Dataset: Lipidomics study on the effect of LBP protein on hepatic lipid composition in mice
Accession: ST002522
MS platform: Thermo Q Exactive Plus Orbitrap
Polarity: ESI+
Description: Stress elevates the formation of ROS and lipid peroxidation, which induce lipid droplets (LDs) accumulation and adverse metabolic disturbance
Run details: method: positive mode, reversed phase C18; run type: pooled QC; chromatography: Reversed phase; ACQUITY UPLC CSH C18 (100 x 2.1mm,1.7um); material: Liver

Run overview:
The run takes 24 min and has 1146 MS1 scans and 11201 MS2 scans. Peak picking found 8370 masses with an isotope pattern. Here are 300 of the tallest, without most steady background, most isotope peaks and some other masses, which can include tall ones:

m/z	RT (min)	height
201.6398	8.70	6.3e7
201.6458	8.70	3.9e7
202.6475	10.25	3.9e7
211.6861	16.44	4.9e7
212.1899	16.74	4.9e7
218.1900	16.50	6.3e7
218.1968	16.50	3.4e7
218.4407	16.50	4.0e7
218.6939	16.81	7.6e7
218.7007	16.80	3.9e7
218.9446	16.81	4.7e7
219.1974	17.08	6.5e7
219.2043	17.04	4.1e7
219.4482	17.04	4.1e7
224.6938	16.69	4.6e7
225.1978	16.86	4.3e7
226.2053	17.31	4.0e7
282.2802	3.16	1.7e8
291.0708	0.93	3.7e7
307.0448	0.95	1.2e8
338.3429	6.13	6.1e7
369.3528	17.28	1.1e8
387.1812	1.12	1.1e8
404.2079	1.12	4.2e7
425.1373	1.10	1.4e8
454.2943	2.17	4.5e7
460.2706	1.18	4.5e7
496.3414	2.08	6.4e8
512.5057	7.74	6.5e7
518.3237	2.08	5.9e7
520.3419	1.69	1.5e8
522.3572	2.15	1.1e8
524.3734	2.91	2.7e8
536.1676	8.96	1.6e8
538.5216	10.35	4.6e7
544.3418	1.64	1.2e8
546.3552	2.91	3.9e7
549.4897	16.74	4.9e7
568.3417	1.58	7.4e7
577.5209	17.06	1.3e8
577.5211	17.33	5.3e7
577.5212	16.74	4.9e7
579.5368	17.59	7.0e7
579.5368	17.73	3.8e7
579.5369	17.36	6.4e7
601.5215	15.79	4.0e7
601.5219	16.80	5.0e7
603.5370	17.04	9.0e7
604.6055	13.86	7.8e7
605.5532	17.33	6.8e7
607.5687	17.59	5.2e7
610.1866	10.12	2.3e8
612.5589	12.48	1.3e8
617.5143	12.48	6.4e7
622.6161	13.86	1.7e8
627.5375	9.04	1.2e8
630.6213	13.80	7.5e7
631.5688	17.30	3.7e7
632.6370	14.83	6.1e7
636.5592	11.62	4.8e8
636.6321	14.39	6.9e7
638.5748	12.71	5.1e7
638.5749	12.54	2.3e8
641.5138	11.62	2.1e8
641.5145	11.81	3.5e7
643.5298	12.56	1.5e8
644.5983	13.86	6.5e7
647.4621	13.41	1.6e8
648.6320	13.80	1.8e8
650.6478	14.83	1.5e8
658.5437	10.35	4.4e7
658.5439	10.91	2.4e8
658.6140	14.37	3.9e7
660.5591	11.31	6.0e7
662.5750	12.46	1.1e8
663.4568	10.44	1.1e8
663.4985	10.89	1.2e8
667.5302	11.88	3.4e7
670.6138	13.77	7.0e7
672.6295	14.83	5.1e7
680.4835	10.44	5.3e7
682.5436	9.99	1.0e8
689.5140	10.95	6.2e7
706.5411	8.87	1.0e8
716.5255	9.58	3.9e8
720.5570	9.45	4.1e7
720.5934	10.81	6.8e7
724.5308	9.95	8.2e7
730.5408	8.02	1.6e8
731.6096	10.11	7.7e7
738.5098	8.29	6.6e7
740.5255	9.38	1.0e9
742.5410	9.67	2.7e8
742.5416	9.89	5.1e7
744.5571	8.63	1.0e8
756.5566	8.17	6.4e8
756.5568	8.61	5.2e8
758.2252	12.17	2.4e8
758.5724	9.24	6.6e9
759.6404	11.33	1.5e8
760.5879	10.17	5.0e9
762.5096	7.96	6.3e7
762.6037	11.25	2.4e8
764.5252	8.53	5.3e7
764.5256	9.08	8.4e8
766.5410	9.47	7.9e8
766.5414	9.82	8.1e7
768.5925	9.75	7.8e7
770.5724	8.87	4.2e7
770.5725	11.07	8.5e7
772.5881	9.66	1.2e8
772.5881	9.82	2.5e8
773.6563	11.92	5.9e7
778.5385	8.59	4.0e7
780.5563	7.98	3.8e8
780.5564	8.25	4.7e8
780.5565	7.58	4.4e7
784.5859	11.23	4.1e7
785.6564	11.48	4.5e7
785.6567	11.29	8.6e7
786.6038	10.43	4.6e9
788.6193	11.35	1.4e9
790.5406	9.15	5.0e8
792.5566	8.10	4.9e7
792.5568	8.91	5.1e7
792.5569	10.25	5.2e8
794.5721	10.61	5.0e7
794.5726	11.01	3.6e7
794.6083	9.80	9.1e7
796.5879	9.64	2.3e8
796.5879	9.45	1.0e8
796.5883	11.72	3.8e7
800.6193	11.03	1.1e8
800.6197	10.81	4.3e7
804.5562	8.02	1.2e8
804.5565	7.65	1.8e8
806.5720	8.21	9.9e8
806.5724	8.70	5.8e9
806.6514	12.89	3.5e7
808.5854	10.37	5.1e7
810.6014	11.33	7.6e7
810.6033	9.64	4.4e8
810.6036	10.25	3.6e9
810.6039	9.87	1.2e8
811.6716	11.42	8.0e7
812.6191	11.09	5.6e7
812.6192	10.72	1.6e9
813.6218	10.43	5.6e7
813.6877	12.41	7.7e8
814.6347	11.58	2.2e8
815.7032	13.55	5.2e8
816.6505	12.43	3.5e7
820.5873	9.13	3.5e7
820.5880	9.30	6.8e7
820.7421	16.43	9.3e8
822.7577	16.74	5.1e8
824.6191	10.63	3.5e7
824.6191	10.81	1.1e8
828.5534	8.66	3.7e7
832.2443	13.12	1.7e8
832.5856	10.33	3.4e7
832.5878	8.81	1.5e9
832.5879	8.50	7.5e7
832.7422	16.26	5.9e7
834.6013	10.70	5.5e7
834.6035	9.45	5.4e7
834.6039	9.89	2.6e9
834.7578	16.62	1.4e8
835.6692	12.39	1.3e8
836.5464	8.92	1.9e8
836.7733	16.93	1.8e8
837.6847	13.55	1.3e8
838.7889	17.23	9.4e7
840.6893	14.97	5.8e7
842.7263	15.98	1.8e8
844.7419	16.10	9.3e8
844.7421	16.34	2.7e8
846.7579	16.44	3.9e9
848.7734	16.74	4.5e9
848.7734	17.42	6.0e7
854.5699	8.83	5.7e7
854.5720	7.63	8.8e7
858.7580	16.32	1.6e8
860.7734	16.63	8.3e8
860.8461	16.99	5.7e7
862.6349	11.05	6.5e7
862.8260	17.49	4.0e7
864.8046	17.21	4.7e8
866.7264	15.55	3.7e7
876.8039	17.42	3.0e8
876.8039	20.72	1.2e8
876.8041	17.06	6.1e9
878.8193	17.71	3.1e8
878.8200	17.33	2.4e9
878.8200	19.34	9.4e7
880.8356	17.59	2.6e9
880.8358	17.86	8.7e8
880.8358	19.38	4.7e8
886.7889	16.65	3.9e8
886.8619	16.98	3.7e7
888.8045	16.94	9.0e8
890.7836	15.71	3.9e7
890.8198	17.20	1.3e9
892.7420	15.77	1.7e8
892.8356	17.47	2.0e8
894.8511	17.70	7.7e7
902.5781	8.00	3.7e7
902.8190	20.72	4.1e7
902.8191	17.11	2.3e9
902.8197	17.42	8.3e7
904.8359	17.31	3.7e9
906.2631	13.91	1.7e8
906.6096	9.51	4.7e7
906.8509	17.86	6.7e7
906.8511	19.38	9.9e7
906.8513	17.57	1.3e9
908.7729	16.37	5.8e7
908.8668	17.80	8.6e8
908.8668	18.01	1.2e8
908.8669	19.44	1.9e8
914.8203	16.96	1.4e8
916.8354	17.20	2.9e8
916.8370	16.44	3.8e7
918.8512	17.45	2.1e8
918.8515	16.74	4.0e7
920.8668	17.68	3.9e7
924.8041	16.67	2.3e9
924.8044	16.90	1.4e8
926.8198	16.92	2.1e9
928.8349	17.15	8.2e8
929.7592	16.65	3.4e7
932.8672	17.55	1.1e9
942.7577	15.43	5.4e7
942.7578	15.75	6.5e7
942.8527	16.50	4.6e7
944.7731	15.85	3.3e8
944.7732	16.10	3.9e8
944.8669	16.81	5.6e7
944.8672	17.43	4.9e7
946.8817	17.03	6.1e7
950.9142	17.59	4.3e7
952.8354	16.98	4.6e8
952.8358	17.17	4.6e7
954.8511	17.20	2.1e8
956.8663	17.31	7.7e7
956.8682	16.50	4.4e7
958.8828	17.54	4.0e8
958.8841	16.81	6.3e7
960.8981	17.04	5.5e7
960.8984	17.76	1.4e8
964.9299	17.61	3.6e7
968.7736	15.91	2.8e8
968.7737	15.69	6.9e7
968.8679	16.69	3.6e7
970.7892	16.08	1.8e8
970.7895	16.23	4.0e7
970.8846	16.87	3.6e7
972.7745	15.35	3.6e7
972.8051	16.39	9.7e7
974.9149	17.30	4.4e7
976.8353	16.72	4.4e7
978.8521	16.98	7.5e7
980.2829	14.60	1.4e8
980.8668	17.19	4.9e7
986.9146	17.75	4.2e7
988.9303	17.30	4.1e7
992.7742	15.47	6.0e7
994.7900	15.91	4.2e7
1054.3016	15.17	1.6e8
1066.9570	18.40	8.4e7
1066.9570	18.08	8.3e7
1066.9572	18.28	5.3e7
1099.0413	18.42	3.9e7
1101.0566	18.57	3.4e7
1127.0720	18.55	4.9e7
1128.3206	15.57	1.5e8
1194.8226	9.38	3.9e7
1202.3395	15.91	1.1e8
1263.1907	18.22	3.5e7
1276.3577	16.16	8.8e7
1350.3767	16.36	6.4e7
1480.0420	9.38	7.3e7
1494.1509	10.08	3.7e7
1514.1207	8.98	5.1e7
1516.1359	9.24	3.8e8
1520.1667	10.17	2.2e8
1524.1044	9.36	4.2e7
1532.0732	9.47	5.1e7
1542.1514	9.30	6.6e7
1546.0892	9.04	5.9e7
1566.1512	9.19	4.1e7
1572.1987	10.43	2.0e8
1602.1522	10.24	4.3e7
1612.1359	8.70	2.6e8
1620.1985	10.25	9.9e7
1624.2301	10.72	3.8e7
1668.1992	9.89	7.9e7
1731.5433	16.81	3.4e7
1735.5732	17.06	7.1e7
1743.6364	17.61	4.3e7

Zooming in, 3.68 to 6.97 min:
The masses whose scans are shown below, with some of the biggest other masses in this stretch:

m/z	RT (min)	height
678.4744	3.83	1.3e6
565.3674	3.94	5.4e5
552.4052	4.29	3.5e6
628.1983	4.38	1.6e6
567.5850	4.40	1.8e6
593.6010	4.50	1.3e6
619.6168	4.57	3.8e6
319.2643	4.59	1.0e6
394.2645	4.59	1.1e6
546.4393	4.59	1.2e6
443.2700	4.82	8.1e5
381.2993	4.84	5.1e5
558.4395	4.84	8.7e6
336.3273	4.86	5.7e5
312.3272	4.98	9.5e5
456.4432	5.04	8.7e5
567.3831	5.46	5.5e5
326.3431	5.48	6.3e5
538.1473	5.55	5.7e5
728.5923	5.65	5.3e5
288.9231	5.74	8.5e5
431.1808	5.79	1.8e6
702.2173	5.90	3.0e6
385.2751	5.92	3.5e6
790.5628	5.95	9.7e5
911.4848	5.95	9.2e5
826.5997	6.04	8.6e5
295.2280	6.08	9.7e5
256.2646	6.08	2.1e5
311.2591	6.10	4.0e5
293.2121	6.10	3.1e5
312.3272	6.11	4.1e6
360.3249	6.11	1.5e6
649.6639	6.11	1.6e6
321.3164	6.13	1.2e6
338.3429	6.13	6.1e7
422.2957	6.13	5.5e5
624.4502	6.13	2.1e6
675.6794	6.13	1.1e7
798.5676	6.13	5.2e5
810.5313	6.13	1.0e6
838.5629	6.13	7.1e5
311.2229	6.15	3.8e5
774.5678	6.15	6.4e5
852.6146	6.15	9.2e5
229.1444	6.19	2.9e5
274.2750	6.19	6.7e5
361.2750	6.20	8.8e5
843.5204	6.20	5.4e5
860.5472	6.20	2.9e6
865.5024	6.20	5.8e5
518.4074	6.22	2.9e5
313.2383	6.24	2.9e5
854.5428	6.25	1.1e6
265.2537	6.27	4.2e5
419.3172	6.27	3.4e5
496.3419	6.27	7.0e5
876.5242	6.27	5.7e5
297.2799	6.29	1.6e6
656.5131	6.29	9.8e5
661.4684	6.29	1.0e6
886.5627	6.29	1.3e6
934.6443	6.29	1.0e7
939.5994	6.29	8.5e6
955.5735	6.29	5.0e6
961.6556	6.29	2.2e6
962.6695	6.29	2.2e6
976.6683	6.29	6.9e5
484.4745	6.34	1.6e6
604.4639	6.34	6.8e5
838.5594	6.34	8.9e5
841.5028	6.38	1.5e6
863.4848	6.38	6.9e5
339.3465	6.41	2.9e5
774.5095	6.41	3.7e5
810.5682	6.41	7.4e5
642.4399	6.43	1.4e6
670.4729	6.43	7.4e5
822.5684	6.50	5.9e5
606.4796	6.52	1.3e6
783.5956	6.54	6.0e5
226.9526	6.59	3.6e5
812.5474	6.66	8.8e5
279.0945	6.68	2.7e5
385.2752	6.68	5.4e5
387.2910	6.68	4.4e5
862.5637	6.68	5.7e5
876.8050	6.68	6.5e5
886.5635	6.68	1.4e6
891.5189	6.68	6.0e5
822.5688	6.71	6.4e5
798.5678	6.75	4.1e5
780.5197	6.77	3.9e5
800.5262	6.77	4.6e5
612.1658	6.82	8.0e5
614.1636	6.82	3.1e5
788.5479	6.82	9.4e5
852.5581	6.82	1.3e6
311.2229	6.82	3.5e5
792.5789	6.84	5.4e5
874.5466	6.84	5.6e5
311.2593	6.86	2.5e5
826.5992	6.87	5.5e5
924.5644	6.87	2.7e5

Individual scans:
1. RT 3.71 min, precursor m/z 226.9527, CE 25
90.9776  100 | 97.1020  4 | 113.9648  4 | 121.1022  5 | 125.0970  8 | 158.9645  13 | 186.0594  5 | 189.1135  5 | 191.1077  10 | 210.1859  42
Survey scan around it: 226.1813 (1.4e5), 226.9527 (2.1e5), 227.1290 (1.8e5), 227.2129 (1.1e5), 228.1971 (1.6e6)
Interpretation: No formula scored well. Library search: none. The spectrum may be mixed.

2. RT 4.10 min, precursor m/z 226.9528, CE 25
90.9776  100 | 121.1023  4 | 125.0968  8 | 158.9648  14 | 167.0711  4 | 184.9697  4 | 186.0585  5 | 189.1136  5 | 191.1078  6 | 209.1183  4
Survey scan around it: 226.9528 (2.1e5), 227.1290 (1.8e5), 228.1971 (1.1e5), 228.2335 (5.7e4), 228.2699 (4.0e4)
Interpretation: Likely salt cluster ion. The spectrum may be mixed.

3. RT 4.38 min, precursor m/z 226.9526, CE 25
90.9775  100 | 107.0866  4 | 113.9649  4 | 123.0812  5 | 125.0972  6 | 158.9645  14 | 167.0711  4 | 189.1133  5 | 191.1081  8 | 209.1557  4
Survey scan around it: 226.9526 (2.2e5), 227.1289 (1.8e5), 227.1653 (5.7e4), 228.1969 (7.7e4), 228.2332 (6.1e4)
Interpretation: Likely salt cluster ion. The spectrum may be mixed.

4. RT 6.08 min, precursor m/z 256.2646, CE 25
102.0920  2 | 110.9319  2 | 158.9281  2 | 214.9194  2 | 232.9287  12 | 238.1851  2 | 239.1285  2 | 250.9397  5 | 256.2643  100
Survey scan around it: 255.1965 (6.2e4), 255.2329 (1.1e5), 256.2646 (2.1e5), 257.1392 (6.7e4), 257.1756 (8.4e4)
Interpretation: Ion formula C16H34NO+; adduct and structure open. A better scan would help confirm this.

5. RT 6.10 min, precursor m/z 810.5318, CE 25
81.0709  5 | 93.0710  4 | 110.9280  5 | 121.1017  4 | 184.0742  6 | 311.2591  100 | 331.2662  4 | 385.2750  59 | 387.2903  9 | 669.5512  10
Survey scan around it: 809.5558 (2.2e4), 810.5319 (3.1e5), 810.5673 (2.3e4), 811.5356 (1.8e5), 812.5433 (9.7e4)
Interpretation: Ion formula C44H77NO10P+; adduct and structure open.

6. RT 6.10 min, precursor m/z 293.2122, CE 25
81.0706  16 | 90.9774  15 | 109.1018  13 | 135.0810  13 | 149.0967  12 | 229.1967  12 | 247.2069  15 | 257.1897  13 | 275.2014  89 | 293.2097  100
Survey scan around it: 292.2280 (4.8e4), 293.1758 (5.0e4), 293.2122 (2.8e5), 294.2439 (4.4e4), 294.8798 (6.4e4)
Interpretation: Neutral losses: CH2O2 to 247.2069, CH2O2 + H2O to 229.1967. Fragments with one fitting formula: 109.1018 C8H13+, 81.0706 C6H9+. No formula scored well. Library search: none.

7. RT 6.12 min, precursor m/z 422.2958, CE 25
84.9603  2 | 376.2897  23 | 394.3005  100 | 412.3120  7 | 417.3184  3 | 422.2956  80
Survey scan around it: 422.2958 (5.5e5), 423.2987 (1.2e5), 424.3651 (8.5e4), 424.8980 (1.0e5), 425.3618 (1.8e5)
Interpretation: Candidate ion formulas, none certain: C21H44NO5S+ 0.36. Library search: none.

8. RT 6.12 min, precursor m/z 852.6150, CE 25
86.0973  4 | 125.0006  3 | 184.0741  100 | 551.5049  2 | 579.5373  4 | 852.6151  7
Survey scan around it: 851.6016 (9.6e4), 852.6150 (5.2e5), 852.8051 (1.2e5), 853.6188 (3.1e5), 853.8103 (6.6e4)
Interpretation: Likely the lipid PC 40:5;O (C48H86NO9P, [M+H]+).
Peak formulas, by exact mass:
86.0973 C5H12N+
184.0741 C5H15NO4P+
852.6151 C48H87NO9P+ precursor

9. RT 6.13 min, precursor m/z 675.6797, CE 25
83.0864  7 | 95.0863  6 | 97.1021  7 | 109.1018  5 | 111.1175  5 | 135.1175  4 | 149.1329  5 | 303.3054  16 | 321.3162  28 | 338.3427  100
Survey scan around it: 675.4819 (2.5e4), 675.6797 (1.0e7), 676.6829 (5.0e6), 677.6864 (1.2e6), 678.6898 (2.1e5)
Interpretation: Ion formula C44H87N2O2+; adduct and structure open.

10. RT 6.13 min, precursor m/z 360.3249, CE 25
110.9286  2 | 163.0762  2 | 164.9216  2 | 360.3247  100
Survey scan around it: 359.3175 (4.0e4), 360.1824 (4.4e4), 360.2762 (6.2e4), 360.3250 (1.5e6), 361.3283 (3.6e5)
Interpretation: Ion formula C22H43NNaO+; adduct and structure open. Another ion of the same compound would help confirm this.

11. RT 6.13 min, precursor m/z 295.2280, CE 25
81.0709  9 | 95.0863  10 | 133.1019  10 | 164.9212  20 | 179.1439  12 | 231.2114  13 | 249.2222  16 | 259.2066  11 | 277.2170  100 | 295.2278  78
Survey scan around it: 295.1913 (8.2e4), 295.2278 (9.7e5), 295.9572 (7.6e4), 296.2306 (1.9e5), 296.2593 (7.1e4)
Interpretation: Likely formula C18H30O3 ([M+H]+, ion C18H31O3+).

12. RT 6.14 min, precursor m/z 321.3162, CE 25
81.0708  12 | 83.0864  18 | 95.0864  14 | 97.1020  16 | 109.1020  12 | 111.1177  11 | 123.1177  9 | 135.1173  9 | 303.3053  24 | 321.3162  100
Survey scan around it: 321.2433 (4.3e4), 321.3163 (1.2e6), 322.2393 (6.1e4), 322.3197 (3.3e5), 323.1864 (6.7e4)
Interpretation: Ion formula C22H41O+; adduct and structure open.
Peak formulas, by exact mass:
81.0708 C6H9+
83.0864 C6H11+
95.0864 C7H11+
97.1020 C7H13+
109.1020 C8H13+
111.1177 C8H15+
123.1177 C9H15+
135.1173 C10H15+
321.3162 C22H41O+ precursor

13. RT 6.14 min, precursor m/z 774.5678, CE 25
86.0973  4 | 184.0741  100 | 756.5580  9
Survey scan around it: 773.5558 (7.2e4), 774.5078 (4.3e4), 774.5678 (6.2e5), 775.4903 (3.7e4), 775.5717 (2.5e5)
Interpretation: Likely the lipid PC 34:2;O (C42H80NO9P, [M+H]+).
Peak formulas, by exact mass:
184.0741 C5H15NO4P+
756.5580 C42H79NO8P+ (H2O lost)

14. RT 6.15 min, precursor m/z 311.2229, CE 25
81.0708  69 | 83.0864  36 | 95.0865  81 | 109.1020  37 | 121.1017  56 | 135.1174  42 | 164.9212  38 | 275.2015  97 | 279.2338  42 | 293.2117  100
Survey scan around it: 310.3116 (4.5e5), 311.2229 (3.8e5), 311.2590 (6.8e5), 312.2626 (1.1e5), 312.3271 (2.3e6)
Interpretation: Ion formula C18H31O4+; adduct and structure open. The spectrum may be mixed.
Peak formulas, by exact mass:
81.0708 C6H9+
83.0864 C6H11+
95.0865 C7H11+
109.1020 C8H13+
121.1017 C9H13+
135.1174 C10H15+
275.2015 C18H27O2+ (2 H2O lost)

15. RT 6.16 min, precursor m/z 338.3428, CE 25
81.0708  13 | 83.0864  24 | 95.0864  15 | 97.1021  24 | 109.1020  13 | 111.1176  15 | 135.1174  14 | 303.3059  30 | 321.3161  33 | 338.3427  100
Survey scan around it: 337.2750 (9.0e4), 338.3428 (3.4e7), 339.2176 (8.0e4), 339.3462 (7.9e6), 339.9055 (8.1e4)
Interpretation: Elutes with scan 10, and the two masses fit one molecule, C22H43NO, as [M+Na]+ there and [M+H]+ here. That would make the ion C22H44NO+.
Peak formulas, by exact mass:
81.0708 C6H9+
83.0864 C6H11+
95.0864 C7H11+
97.1021 C7H13+
109.1020 C8H13+
111.1176 C8H15+
135.1174 C10H15+
303.3059 C22H39+ (H2O + NH3 lost)
338.3427 C22H44NO+ precursor

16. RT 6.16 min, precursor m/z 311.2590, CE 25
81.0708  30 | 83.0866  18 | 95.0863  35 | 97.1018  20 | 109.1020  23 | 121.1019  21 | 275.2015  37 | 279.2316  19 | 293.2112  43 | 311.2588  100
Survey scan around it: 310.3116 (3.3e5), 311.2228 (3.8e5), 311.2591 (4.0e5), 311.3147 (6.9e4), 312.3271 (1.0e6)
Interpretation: Ion formula C19H35O3+; adduct and structure open. Likely class: Glycerolipids. The spectrum may be mixed.
Peak formulas, by exact mass:
81.0708 C6H9+
83.0866 C6H11+
95.0863 C7H11+
97.1018 C7H13+
109.1020 C8H13+
121.1019 C9H13+
311.2588 C19H35O3+ precursor

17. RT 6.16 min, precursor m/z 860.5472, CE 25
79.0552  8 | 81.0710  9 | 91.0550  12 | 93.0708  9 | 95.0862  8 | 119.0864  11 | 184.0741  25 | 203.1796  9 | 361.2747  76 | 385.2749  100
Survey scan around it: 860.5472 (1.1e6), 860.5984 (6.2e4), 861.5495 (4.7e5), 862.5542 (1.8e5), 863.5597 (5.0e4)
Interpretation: Likely formula C48H78NO10P ([M+H]+, ion C48H79NO10P+).
Peak formulas, by exact mass:
79.0552 C6H7+
81.0710 C6H9+
91.0550 C7H7+
93.0708 C7H9+
95.0862 C7H11+
119.0864 C9H11+
184.0741 C5H15NO4P+
385.2749 C18H42O6P+

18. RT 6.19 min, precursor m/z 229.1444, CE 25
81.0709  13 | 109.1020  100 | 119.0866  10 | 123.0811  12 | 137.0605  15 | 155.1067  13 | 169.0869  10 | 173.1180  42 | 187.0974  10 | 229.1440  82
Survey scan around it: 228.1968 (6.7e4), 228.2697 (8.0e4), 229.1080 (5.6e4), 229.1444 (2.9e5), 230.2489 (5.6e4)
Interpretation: Likely formula C12H20O4 ([M+H]+, ion C12H21O4+).
Peak formulas, by exact mass:
81.0709 C6H9+
109.1020 C8H13+
119.0866 C9H11+
123.0811 C8H11O+
169.0869 C9H13O3+ (C3H8O lost)
173.1180 C9H17O3+ (C3H4O lost)
187.0974 C9H15O4+ (C3H6 lost)
229.1440 C12H21O4+ precursor

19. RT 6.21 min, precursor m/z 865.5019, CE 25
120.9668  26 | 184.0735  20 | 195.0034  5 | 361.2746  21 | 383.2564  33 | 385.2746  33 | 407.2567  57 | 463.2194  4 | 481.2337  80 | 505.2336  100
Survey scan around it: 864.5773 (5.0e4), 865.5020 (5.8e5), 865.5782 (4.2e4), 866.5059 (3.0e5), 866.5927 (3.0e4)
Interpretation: Ion formula probably C48H75NaO10P+. Another ion of the same compound would help confirm this.

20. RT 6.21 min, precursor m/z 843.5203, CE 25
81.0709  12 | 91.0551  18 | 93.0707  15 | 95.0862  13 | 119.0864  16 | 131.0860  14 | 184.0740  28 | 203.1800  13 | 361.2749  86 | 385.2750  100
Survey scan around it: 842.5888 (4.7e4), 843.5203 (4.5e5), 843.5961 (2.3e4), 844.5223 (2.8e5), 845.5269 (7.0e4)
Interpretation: Comes out with scan 19, and the two masses fit one molecule, C48H75O10P, as [M+Na]+ there and [M+H]+ here. So this ion is probably C48H76O10P+.
Peak formulas, by exact mass:
81.0709 C6H9+
91.0551 C7H7+
93.0707 C7H9+
95.0862 C7H11+
119.0864 C9H11+
131.0860 C10H11+
385.2750 C18H42O6P+

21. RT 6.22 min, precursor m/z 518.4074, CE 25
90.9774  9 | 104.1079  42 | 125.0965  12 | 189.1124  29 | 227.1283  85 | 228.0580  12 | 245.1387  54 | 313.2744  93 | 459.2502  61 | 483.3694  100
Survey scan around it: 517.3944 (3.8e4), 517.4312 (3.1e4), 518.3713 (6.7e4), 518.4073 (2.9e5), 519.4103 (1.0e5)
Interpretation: Ion formula probably C28H56NO7+. The call may need more than this one scan.

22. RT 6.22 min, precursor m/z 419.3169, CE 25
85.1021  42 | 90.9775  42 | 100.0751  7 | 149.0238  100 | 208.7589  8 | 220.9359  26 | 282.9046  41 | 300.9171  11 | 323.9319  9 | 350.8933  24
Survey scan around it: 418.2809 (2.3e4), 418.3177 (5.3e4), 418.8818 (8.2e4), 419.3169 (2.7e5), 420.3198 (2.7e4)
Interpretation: Ion formula probably C26H43O4+. Another ion of the same compound would help confirm this.

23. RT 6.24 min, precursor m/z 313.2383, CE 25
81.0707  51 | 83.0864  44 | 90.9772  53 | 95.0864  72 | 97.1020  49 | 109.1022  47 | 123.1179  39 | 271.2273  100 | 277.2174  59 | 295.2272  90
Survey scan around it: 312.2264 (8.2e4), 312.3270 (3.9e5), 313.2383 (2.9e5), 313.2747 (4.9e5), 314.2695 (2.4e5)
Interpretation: Ion formula probably C18H33O4+. The spectrum may be mixed.
Peak formulas, by exact mass:
81.0707 C6H9+
83.0864 C6H11+
95.0864 C7H11+
97.1020 C7H13+
109.1022 C8H13+
123.1179 C9H15+
277.2174 C18H29O2+ (2 H2O lost)

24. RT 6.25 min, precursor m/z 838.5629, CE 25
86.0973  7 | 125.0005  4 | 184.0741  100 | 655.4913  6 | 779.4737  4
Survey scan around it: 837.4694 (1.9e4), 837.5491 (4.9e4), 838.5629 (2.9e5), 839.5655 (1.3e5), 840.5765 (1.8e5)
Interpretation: Likely formula C46H80NO10P ([M+H]+, ion C46H81NO10P+). A better scan would help confirm this.
Peak formulas, by exact mass:
86.0973 C5H12N+
184.0741 C5H15NO4P+
655.4913 C41H68O4P+

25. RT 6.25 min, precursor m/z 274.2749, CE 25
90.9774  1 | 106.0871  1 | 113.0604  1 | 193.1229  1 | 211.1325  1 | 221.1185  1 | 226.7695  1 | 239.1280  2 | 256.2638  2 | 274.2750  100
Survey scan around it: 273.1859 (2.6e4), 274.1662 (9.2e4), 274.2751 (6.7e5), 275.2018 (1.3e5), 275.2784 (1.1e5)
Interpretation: Ion formula probably C16H36NO2+.

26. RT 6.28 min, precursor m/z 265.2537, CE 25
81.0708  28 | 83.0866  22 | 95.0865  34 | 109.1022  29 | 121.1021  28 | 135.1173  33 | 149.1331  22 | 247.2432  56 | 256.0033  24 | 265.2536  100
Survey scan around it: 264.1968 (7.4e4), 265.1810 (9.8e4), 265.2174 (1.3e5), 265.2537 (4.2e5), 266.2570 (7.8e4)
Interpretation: Ion formula C18H33O+; adduct and structure open.
Peak formulas, by exact mass:
81.0708 C6H9+
83.0866 C6H11+
95.0865 C7H11+
109.1022 C8H13+
121.1021 C9H13+
135.1173 C10H15+
149.1331 C11H17+
247.2432 C18H31+ (H2O lost)
265.2536 C18H33O+ precursor

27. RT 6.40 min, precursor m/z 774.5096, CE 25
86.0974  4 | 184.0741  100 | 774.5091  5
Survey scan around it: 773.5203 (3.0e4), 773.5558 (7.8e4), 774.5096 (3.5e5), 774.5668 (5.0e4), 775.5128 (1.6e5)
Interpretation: Likely formula C44H72NO8P ([M+H]+, ion C44H73NO8P+). Likely class: Glycerophospholipids.
Peak formulas, by exact mass:
86.0974 C5H12N+
184.0741 C5H15NO4P+
774.5091 C44H73NO8P+ precursor

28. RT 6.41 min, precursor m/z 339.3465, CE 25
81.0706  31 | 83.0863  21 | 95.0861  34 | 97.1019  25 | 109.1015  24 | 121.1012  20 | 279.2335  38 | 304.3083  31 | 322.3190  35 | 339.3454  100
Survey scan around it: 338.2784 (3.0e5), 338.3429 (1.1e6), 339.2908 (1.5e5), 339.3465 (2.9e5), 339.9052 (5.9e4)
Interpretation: Ion formula C22H44NO+; adduct and structure open. What was isolated is the M+1 isotope of that ion. The spectrum may be mixed.

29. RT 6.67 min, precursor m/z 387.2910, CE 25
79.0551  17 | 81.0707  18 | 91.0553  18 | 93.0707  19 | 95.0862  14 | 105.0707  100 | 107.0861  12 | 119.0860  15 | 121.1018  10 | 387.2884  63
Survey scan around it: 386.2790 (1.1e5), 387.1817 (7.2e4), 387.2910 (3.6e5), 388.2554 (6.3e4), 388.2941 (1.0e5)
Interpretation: Formula C25H38O3 ([M+H]+), rings plus double bonds: 7. No structure assigned.
Peak formulas, by exact mass:
79.0551 C6H7+
81.0707 C6H9+
91.0553 C7H7+
93.0707 C7H9+
95.0862 C7H11+
105.0707 C8H9+
107.0861 C8H11+
119.0860 C9H11+
121.1018 C9H13+
387.2884 C25H39O3+ precursor

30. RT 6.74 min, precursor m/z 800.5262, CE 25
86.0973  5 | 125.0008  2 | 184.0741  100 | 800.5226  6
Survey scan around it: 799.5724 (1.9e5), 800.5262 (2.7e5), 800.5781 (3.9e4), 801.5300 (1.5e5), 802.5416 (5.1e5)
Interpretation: Lipid: PC 38:9 (C46H74NO8P, [M+H]+).
Peak formulas, by exact mass:
86.0973 C5H12N+
184.0741 C5H15NO4P+
800.5226 C46H75NO8P+ precursor

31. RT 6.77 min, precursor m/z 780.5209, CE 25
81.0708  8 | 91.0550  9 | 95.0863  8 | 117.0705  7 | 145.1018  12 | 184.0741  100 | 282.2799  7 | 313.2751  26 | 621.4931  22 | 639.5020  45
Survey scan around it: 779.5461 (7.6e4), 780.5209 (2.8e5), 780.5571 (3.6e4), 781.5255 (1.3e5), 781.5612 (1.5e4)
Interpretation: Ion formula C43H75NO9P+; adduct and structure open. Likely class: Glycerophospholipids.
Peak formulas, by exact mass:
81.0708 C6H9+
91.0550 C7H7+
95.0863 C7H11+
117.0705 C9H9+
145.1018 C11H13+
184.0741 C5H15NO4P+
313.2751 C19H37O3+

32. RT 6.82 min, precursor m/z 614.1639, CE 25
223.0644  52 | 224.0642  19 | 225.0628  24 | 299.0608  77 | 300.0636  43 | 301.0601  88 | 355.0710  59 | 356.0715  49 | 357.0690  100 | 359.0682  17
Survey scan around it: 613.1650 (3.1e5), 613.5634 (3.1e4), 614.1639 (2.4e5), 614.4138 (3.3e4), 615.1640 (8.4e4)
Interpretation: Likely siloxane background ion.

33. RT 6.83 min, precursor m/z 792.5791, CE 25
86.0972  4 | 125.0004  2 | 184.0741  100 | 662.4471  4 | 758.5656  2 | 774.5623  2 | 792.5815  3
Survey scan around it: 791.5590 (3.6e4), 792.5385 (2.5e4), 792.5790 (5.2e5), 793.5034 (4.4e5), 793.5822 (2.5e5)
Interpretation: [M+H]+ of PC 34:1;O2, C42H82NO10P.
Peak formulas, by exact mass:
184.0741 C5H15NO4P+
792.5815 C42H83NO10P+ precursor

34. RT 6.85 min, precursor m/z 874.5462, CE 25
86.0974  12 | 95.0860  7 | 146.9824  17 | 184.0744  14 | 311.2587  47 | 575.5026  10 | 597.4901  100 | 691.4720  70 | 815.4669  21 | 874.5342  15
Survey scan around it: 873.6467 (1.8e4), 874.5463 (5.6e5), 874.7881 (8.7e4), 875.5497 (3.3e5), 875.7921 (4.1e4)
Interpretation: Ion formula probably C45H81NO13P+.
Peak formulas, by exact mass:
95.0860 C7H11+
184.0744 C5H15NO4P+
691.4720 C39H65NO9+•

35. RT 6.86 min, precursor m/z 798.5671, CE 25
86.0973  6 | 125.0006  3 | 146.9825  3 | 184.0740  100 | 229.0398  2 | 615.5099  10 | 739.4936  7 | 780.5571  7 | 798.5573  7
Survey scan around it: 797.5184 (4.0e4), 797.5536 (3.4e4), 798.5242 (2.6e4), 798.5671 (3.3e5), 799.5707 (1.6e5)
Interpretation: Likely the lipid PC 36:4;O (C44H80NO9P, [M+H]+). A better scan would help confirm this.
Peak formulas, by exact mass:
86.0973 C5H12N+
184.0740 C5H15NO4P+
739.4936 C41H72O9P+ (C3H9N lost)
780.5571 C44H79NO8P+ (H2O lost)

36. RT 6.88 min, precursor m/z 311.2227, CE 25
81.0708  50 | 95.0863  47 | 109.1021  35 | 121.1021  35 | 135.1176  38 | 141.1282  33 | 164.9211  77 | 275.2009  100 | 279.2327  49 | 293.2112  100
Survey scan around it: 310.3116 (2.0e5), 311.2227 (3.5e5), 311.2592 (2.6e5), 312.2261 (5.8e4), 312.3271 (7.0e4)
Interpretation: Ion formula C18H31O4+; adduct and structure open. The spectrum may be mixed.
Peak formulas, by exact mass:
81.0708 C6H9+
95.0863 C7H11+
109.1021 C8H13+
121.1021 C9H13+
135.1176 C10H15+
141.1282 C9H17O+

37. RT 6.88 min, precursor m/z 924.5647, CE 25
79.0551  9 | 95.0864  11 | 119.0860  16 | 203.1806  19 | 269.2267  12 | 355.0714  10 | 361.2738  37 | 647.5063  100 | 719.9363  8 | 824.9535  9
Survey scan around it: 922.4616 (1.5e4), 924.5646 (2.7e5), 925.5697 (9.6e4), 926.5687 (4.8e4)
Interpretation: phosphatidylinositol; PI 40:8; C49H79O13P; [M+NH4]+.
Peak formulas, by exact mass:
79.0551 C6H7+
95.0864 C7H11+
119.0860 C9H11+
203.1806 C15H23+

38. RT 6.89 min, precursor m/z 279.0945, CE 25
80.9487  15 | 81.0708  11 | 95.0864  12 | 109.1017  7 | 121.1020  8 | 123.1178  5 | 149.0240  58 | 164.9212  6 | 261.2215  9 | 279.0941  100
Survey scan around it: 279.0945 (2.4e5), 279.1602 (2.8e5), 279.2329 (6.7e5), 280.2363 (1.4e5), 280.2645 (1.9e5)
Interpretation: Ion formula probably C18H16OP+. A better scan would help confirm this. The spectrum may be mixed.

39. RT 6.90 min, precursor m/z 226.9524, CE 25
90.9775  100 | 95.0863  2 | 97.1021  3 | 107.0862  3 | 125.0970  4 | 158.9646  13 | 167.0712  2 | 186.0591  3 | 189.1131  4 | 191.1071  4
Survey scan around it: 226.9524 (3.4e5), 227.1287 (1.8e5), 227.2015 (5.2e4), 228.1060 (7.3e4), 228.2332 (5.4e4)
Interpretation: Likely salt cluster ion.

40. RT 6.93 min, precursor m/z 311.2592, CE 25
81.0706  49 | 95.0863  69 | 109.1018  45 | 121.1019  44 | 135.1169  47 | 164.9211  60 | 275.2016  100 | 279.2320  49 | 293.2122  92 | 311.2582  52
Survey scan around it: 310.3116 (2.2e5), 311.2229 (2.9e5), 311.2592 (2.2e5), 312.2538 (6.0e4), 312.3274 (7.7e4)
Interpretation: Fragments with one fitting formula: 121.1019 C9H13+, 109.1018 C8H13+, 95.0863 C7H11+, 81.0706 C6H9+. No formula scored well. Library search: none. The spectrum may be mixed.

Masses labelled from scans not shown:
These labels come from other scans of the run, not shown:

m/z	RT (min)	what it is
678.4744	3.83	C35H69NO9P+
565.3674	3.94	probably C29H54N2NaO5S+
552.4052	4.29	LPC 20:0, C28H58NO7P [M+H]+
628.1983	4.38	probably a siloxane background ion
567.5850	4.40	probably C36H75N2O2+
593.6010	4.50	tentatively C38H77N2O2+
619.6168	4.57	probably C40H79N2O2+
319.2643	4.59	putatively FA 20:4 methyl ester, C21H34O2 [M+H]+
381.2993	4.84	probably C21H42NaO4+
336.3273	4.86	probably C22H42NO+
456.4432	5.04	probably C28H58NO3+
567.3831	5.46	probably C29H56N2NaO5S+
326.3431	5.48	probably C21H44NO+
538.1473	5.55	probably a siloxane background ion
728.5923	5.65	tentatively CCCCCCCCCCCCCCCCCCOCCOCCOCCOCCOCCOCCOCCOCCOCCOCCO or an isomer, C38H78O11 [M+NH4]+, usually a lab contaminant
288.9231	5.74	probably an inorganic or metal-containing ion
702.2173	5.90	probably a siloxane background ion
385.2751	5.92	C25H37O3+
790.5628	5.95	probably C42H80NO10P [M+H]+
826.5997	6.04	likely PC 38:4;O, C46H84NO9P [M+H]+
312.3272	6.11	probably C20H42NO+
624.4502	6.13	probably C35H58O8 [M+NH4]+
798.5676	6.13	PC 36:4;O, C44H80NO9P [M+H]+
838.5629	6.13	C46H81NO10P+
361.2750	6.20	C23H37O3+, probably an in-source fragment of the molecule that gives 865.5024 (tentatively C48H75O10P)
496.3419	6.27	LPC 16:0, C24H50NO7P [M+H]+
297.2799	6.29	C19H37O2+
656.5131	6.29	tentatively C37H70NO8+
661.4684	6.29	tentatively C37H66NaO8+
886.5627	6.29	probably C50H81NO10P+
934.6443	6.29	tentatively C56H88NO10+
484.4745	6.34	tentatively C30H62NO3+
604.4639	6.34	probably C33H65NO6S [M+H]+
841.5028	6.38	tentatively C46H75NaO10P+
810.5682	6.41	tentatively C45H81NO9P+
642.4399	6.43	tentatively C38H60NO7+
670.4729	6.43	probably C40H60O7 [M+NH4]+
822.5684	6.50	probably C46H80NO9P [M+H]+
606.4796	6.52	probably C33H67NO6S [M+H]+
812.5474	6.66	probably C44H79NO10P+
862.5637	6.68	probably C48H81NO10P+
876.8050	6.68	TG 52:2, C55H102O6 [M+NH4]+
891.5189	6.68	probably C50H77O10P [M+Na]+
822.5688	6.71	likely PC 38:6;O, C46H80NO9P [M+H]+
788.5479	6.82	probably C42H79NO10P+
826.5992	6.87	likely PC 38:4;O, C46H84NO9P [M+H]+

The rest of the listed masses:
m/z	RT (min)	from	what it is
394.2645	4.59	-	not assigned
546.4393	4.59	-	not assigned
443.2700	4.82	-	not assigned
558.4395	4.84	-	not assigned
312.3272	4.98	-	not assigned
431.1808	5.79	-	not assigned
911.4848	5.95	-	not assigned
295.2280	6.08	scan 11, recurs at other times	probably C18H30O3 [M+H]+ (perhaps background, or a peak's tail)
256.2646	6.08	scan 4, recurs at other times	probably C16H34NO+ (perhaps background, or a peak's tail)
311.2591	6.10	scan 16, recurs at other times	C19H35O3+ (the spectrum may be mixed) (perhaps background, or a peak's tail)
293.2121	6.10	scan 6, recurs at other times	not assigned (perhaps background, or a peak's tail)
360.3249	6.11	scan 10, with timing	probably [M+Na]+ of the molecule that gives 338.3429 (C22H43NO)
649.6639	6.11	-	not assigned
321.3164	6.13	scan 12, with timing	probably [M+H-NH3]+ of the molecule that gives 338.3429 (C22H43NO)
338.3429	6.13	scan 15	C22H44NO+, which with 360.3249, 675.6794 and 321.3164 fits [M+H]+ of C22H43NO
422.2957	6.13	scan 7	not assigned
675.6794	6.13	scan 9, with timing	probably [2M+H]+ of the molecule that gives 338.3429 (C22H43NO)
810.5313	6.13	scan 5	probably C44H77NO10P+
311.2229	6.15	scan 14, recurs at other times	C18H31O4+ (the spectrum may be mixed) (perhaps background, or a peak's tail)
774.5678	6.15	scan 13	likely PC 34:2;O, C42H80NO9P [M+H]+
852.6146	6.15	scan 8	likely PC 40:5;O, C48H86NO9P [M+H]+
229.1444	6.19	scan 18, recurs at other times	probably C12H20O4 [M+H]+ (perhaps background, or a peak's tail)
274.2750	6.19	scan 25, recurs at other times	tentatively C16H36NO2+ (perhaps background, or a peak's tail)
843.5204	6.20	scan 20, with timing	probably [M+H]+ of the molecule that gives 865.5024 (tentatively C48H75O10P)
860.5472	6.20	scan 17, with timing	probably [M+NH4]+ of the molecule that gives 865.5024 (tentatively C48H75O10P)
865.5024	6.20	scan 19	tentatively C48H75NaO10P+, which with 843.5204, 860.5472 and 361.2750 fits [M+Na]+ of C48H75O10P
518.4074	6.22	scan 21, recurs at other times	tentatively C28H56NO7+ (perhaps background, or a peak's tail)
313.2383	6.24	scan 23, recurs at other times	tentatively C18H33O4+ (the spectrum may be mixed) (perhaps background, or a peak's tail)
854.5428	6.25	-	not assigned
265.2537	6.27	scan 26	C18H33O+
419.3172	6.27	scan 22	tentatively C26H43O4+
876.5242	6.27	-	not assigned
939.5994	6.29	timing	probably [M+Na]+ of the molecule that gives 934.6443 (tentatively C56H84O10)
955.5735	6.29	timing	probably [M+K]+ of the molecule that gives 934.6443 (tentatively C56H84O10)
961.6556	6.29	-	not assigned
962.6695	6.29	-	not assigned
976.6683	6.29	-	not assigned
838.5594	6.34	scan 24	probably C46H80NO10P [M+H]+
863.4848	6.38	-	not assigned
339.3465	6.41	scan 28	perhaps an isotope peak of C22H44NO+
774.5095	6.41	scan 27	probably C44H72NO8P [M+H]+
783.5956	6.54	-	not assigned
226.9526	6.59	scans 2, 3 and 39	probably a salt cluster ion
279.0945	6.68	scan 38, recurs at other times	tentatively C18H16OP+ (the spectrum may be mixed) (perhaps background, or a peak's tail)
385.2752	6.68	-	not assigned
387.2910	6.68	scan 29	probably C25H38O3 [M+H]+
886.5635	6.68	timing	probably [M+NH4]+ of the molecule that gives 891.5189 (C50H77O10P)
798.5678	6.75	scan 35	likely PC 36:4;O, C44H80NO9P [M+H]+
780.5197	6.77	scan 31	C43H75NO9P+
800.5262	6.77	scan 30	PC 38:9, C46H74NO8P [M+H]+
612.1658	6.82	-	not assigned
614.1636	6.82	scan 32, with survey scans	probably an isotope peak of 612.1658
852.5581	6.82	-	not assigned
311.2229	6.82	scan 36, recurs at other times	C18H31O4+ (the spectrum may be mixed) (perhaps background, or a peak's tail)
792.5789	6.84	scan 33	PC 34:1;O2, C42H82NO10P [M+H]+
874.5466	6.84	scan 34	tentatively C45H81NO13P+
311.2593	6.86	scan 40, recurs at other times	not assigned (perhaps background, or a peak's tail)
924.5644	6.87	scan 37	PI 40:8, C49H79O13P [M+NH4]+

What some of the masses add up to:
- At 6.13 min, 4 masses probably come from one molecule, C22H43NO: 338.3429 [M+H]+, 360.3249 [M+Na]+, 675.6794 [2M+H]+ and 321.3164 [M+H-NH3]+.
- At 6.20 min, 4 masses probably come from one molecule, C48H75O10P: 865.5024 [M+Na]+, 843.5204 [M+H]+, 860.5472 [M+NH4]+ and 361.2750 fragment.
- At 6.29 min, 3 masses probably come from one molecule, C56H84O10: 934.6443 [M+NH4]+, 939.5994 [M+Na]+ and 955.5735 [M+K]+.
- At 6.68 min, 2 masses probably come from one molecule, C50H77O10P: 891.5189 [M+Na]+ and 886.5635 [M+NH4]+.